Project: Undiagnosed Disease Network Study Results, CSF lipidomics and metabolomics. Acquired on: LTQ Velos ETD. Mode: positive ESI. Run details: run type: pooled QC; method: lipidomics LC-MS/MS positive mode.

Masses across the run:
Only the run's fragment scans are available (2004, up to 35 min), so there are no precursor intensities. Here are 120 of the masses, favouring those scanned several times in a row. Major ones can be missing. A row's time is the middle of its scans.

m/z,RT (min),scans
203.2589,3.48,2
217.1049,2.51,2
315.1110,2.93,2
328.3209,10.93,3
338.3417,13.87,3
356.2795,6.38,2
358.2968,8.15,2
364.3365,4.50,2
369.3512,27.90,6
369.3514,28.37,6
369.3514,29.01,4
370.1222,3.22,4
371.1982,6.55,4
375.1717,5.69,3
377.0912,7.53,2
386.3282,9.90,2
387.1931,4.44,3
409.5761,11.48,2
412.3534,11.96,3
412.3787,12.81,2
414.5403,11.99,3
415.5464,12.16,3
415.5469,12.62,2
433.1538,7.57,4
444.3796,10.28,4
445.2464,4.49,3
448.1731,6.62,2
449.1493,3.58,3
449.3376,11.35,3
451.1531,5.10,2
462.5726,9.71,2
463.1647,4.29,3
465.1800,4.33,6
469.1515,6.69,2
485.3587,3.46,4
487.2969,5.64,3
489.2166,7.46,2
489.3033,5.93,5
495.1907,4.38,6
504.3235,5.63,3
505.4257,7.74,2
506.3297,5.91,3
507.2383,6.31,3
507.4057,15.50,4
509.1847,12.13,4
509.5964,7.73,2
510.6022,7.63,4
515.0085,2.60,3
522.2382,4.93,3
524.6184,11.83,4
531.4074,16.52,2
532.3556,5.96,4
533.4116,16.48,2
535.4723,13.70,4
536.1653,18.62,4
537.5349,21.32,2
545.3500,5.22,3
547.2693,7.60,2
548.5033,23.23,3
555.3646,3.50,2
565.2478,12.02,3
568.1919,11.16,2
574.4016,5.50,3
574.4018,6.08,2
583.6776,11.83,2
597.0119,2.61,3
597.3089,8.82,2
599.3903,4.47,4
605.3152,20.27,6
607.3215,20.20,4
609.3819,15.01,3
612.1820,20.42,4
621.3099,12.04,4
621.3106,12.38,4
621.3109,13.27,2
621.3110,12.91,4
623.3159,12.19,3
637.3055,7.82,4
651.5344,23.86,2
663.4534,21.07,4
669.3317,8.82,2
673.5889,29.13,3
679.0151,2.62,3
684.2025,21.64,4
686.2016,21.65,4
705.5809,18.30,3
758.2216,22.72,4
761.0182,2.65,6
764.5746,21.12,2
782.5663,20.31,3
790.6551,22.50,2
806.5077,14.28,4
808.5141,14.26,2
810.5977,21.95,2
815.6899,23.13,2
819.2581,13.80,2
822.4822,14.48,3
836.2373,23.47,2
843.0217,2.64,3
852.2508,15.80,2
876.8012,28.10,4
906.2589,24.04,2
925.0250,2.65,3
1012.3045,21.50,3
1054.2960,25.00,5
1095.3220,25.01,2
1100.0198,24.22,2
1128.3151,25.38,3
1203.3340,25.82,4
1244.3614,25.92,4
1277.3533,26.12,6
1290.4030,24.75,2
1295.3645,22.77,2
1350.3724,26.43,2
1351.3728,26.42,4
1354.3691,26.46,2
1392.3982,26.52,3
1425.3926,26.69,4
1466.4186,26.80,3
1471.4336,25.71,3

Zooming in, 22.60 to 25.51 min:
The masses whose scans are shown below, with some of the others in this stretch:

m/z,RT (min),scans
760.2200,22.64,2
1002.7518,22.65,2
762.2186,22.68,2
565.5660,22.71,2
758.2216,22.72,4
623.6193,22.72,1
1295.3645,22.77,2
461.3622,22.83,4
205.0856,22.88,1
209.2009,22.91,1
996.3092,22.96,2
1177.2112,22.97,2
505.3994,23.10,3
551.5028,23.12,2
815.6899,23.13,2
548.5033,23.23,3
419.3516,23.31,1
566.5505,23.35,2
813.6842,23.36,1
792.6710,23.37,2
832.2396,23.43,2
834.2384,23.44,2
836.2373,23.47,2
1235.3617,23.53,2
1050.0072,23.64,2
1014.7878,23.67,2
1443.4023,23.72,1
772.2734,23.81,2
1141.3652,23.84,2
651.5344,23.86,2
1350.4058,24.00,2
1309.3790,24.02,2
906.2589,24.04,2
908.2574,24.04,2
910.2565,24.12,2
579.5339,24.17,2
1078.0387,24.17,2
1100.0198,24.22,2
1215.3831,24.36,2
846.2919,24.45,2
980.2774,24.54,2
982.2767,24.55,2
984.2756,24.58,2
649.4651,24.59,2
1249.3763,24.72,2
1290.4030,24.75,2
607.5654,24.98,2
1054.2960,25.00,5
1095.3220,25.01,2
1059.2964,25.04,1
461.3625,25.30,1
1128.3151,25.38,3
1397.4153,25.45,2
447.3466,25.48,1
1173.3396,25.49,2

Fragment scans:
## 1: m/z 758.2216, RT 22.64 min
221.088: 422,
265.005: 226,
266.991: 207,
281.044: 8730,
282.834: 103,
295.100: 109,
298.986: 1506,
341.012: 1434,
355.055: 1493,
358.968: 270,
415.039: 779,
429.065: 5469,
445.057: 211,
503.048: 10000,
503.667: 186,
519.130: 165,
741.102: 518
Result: Reads as siloxane background ion. A better scan would help confirm this.

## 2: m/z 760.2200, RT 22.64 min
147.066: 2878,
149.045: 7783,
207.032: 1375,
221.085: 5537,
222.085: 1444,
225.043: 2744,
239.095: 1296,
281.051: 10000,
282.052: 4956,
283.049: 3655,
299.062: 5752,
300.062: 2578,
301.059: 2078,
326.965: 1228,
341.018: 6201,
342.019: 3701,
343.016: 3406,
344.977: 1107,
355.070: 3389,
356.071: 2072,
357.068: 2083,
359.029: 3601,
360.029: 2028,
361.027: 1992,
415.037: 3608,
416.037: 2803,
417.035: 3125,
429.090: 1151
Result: Small ions: 149.045 C5H9O5+, 147.066 C6H11O4+.

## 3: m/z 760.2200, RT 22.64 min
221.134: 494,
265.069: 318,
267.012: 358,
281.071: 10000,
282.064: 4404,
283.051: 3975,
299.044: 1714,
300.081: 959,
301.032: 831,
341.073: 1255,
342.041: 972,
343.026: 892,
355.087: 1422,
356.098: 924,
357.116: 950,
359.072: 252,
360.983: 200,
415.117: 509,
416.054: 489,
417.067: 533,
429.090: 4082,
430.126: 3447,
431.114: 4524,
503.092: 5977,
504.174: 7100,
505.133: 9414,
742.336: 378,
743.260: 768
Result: Reads as siloxane background ion. A better scan would help confirm this.

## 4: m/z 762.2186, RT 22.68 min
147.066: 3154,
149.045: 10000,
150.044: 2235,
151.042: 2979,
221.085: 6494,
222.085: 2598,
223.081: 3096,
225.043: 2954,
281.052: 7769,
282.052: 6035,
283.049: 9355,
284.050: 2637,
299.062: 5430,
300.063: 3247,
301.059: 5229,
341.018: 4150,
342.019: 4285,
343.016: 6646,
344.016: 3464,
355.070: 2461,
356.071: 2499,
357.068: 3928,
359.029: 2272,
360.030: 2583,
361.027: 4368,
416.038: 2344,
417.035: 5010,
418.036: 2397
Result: Small ions: 149.045 C5H9O5+, 147.066 C6H11O4+.

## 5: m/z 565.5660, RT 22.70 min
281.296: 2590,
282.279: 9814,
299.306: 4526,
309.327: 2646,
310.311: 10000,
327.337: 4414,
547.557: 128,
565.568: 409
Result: Likely N-[2-(hexadecanoylamino)ethyl]octadecanamide, CCCCCCCCCCCCCCCCCC(=O)NCCNC(=O)CCCCCCCCCCCCCCC or a close isomer (C36H72N2O2, [M+H]+). Likely class: Fatty Acyls.
Peaks:
  281.296 C18H37N2+
  282.279 C18H36NO+
  299.306 C18H39N2O+
  309.327 C20H41N2+
  310.311 C20H40NO+
  327.337 C20H43N2O+
  565.568 C36H73N2O2+ (precursor)

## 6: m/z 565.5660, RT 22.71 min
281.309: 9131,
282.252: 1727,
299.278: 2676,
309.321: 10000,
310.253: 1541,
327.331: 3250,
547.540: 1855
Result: Ion formula C36H73N2O2+; adduct and structure open. A better scan would help confirm this. Some main peaks are unassigned, so the spectrum may be mixed.

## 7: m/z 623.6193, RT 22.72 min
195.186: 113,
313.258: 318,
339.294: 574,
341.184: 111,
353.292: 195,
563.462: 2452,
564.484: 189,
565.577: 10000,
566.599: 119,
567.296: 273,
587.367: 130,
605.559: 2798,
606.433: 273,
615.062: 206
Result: Reads as inorganic or metal-containing ion. A better scan would help confirm this.

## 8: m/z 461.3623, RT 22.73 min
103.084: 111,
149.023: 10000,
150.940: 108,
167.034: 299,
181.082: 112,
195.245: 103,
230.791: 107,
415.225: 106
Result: C29H49O4+; most likely C29H48O4 as [M+H]+. No structure assigned. Likely class: Benzene and substituted derivatives.
Peaks:
  149.023 C8H5O3+
Ranked candidates for C29H48O4 [M+H]+:
  1-O-decyl 2-O-undecyl benzene-1,2-dicarboxylate, CCCCCCCCCCCOC(=O)c1ccccc1C(=O)OCCCCCCCCCC, p=23%
  2-henicosoxycarbonylbenzoic acid, CCCCCCCCCCCCCCCCCCCCCOC(=O)c1ccccc1C(=O)O, p=11%
  something else, p=66%

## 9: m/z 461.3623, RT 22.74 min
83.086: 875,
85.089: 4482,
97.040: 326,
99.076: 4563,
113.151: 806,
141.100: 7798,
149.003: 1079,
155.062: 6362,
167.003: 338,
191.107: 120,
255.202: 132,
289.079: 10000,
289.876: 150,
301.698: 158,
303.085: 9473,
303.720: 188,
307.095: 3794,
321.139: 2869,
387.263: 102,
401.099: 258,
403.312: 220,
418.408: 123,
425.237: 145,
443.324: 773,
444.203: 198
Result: Ion formula C29H49O4+; adduct and structure open. A better scan would help confirm this. Some main peaks are unassigned, so the spectrum may be mixed.

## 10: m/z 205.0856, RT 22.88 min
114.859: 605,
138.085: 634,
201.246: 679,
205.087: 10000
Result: Ion formula probably C12H13O3+.

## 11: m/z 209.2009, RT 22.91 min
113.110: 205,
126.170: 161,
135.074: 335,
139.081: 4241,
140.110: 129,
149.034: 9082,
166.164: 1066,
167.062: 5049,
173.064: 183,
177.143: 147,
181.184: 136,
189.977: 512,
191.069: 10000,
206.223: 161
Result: Ion formula C13H25N2+; adduct and structure open. A better scan would help confirm this. Some main peaks are unassigned, so the spectrum may be mixed.

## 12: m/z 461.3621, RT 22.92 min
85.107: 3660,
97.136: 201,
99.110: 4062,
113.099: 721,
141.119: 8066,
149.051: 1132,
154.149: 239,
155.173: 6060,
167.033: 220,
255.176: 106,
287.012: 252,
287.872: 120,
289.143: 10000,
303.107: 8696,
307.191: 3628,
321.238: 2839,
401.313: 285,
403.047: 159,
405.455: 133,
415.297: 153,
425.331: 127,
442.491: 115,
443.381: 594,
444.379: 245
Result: Ion formula C29H49O4+; adduct and structure open. A better scan would help confirm this. Some main peaks are unassigned, so the spectrum may be mixed.

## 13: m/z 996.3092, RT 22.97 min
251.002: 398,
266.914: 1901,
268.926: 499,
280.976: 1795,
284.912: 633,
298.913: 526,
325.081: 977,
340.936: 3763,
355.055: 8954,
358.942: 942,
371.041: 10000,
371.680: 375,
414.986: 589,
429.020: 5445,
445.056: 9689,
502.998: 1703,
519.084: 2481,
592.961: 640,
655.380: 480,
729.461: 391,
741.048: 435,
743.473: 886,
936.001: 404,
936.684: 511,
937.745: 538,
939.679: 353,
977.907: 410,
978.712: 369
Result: Reads as siloxane background ion. A better scan would help confirm this.

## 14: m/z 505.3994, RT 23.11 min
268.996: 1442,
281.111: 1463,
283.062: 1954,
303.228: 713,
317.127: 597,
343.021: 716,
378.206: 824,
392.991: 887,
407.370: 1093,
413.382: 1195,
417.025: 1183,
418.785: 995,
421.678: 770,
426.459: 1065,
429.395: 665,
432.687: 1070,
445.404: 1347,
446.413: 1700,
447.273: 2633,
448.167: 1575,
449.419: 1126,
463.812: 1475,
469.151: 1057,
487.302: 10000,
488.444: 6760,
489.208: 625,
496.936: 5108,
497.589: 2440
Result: Ion formula probably C30H53N2O4+. A better scan would help confirm this.

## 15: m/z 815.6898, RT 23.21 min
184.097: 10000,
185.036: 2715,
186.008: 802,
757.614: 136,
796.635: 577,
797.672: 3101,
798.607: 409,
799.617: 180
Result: Tentatively the lipid SM 42:2;O2 (C47H93N2O6P, [M+H]+). What was isolated is the M+2 isotope of that ion.

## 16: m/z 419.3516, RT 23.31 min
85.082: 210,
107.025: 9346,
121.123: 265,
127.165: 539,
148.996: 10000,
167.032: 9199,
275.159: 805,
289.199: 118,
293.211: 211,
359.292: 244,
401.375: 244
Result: Ion formula probably C27H47O3+. A better scan would help confirm this. Some main peaks are unassigned, so the spectrum may be mixed.

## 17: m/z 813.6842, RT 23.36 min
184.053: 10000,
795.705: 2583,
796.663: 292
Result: Tentatively the lipid SM 42:2;O2 (C47H93N2O6P, [M+H]+). A better scan would help confirm this.

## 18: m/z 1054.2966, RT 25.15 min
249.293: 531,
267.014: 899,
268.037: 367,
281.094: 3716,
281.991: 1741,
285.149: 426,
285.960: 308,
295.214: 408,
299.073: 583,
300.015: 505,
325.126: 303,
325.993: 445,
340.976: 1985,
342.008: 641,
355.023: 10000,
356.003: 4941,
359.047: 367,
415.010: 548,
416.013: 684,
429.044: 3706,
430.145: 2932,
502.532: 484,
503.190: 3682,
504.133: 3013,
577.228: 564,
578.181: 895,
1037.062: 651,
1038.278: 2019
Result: Reads as siloxane background ion. A better scan would help confirm this.

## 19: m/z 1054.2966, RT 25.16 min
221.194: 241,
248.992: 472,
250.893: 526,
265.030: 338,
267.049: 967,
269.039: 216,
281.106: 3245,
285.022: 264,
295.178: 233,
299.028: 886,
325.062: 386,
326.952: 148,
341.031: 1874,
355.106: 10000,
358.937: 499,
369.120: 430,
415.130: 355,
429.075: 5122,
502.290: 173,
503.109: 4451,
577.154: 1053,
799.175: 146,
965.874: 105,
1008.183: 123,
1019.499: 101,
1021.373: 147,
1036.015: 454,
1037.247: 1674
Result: Reads as siloxane background ion. A better scan would help confirm this.

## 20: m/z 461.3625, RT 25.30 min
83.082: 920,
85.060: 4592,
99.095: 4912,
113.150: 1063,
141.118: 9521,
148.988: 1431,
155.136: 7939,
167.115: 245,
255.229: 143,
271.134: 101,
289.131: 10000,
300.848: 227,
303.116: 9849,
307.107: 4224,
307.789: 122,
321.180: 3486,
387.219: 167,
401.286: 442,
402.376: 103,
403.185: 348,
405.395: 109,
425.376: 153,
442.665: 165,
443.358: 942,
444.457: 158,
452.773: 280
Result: Ion formula C29H49O4+; adduct and structure open. A better scan would help confirm this. Some main peaks are unassigned, so the spectrum may be mixed.

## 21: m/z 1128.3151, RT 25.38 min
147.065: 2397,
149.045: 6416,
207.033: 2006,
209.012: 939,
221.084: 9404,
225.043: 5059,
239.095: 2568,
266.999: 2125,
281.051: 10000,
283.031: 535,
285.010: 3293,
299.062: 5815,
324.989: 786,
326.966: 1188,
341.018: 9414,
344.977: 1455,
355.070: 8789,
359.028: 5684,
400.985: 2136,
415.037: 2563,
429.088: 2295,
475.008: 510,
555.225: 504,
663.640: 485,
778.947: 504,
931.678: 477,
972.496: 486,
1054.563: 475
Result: Small ions: 149.045 C5H9O5+, 147.065 C6H11O4+.

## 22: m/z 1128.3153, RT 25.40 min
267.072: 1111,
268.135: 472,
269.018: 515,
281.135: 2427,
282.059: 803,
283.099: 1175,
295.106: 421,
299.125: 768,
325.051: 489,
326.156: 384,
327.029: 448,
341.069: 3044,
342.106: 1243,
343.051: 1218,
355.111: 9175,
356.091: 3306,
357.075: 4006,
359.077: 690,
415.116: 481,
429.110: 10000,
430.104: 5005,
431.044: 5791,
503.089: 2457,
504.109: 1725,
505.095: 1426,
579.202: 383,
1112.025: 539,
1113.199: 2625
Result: Reads as siloxane background ion. A better scan would help confirm this.

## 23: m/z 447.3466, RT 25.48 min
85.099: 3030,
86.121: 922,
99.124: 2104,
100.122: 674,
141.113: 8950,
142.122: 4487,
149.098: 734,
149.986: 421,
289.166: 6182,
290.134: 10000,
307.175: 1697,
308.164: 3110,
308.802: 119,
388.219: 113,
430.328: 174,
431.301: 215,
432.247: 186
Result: Ion formula probably C28H47O4+. A better scan would help confirm this. Some main peaks are unassigned, so the spectrum may be mixed.

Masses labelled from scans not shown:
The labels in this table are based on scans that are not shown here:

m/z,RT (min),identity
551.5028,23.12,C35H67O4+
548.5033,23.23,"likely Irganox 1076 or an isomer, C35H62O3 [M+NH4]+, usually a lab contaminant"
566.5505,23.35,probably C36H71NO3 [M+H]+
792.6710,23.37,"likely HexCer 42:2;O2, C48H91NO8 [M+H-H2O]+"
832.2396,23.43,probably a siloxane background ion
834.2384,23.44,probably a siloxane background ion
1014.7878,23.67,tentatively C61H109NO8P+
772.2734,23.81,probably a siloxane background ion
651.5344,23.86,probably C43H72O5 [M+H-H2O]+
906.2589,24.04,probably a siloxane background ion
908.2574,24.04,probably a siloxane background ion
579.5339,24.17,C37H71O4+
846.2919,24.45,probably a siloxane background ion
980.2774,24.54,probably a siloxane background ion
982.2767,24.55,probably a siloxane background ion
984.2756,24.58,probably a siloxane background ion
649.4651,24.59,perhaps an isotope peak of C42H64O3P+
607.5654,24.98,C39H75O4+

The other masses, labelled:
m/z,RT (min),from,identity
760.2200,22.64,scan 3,probably a siloxane background ion
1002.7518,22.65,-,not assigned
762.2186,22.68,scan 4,not assigned
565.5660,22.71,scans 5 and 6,"likely N-[2-(hexadecanoylamino)ethyl]octadecanamide or an isomer, C36H72N2O2 [M+H]+, usually a lab contaminant"
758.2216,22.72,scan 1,probably a siloxane background ion
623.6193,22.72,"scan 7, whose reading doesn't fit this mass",not assigned
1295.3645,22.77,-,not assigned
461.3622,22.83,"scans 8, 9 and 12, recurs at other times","probably C29H48O4 [M+H]+ (perhaps background, or a peak's tail)"
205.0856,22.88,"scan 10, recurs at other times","tentatively C12H13O3+ (perhaps background, or a peak's tail)"
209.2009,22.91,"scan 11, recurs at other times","probably C13H25N2+ (the spectrum may be mixed) (perhaps background, or a peak's tail)"
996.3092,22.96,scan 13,probably a siloxane background ion
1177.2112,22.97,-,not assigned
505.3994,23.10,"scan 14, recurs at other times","tentatively C30H53N2O4+ (perhaps background, or a peak's tail)"
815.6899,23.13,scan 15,perhaps an isotope peak of C47H94N2O6P+
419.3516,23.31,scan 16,tentatively C27H47O3+ (the spectrum may be mixed)
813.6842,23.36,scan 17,"tentatively SM 42:2;O2, C47H93N2O6P [M+H]+"
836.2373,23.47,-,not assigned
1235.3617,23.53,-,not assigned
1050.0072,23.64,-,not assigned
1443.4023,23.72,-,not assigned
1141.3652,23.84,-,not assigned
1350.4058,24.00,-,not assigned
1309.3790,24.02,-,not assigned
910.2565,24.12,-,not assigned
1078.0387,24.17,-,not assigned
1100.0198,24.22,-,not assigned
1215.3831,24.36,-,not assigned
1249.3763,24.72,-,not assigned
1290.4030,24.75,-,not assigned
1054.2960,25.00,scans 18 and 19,probably a siloxane background ion
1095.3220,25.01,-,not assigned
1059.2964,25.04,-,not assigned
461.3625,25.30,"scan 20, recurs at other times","probably C29H49O4+ (the spectrum may be mixed) (perhaps background, or a peak's tail)"
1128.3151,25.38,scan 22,probably a siloxane background ion
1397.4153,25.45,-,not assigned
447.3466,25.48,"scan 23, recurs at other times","tentatively C28H47O4+ (the spectrum may be mixed) (perhaps background, or a peak's tail)"
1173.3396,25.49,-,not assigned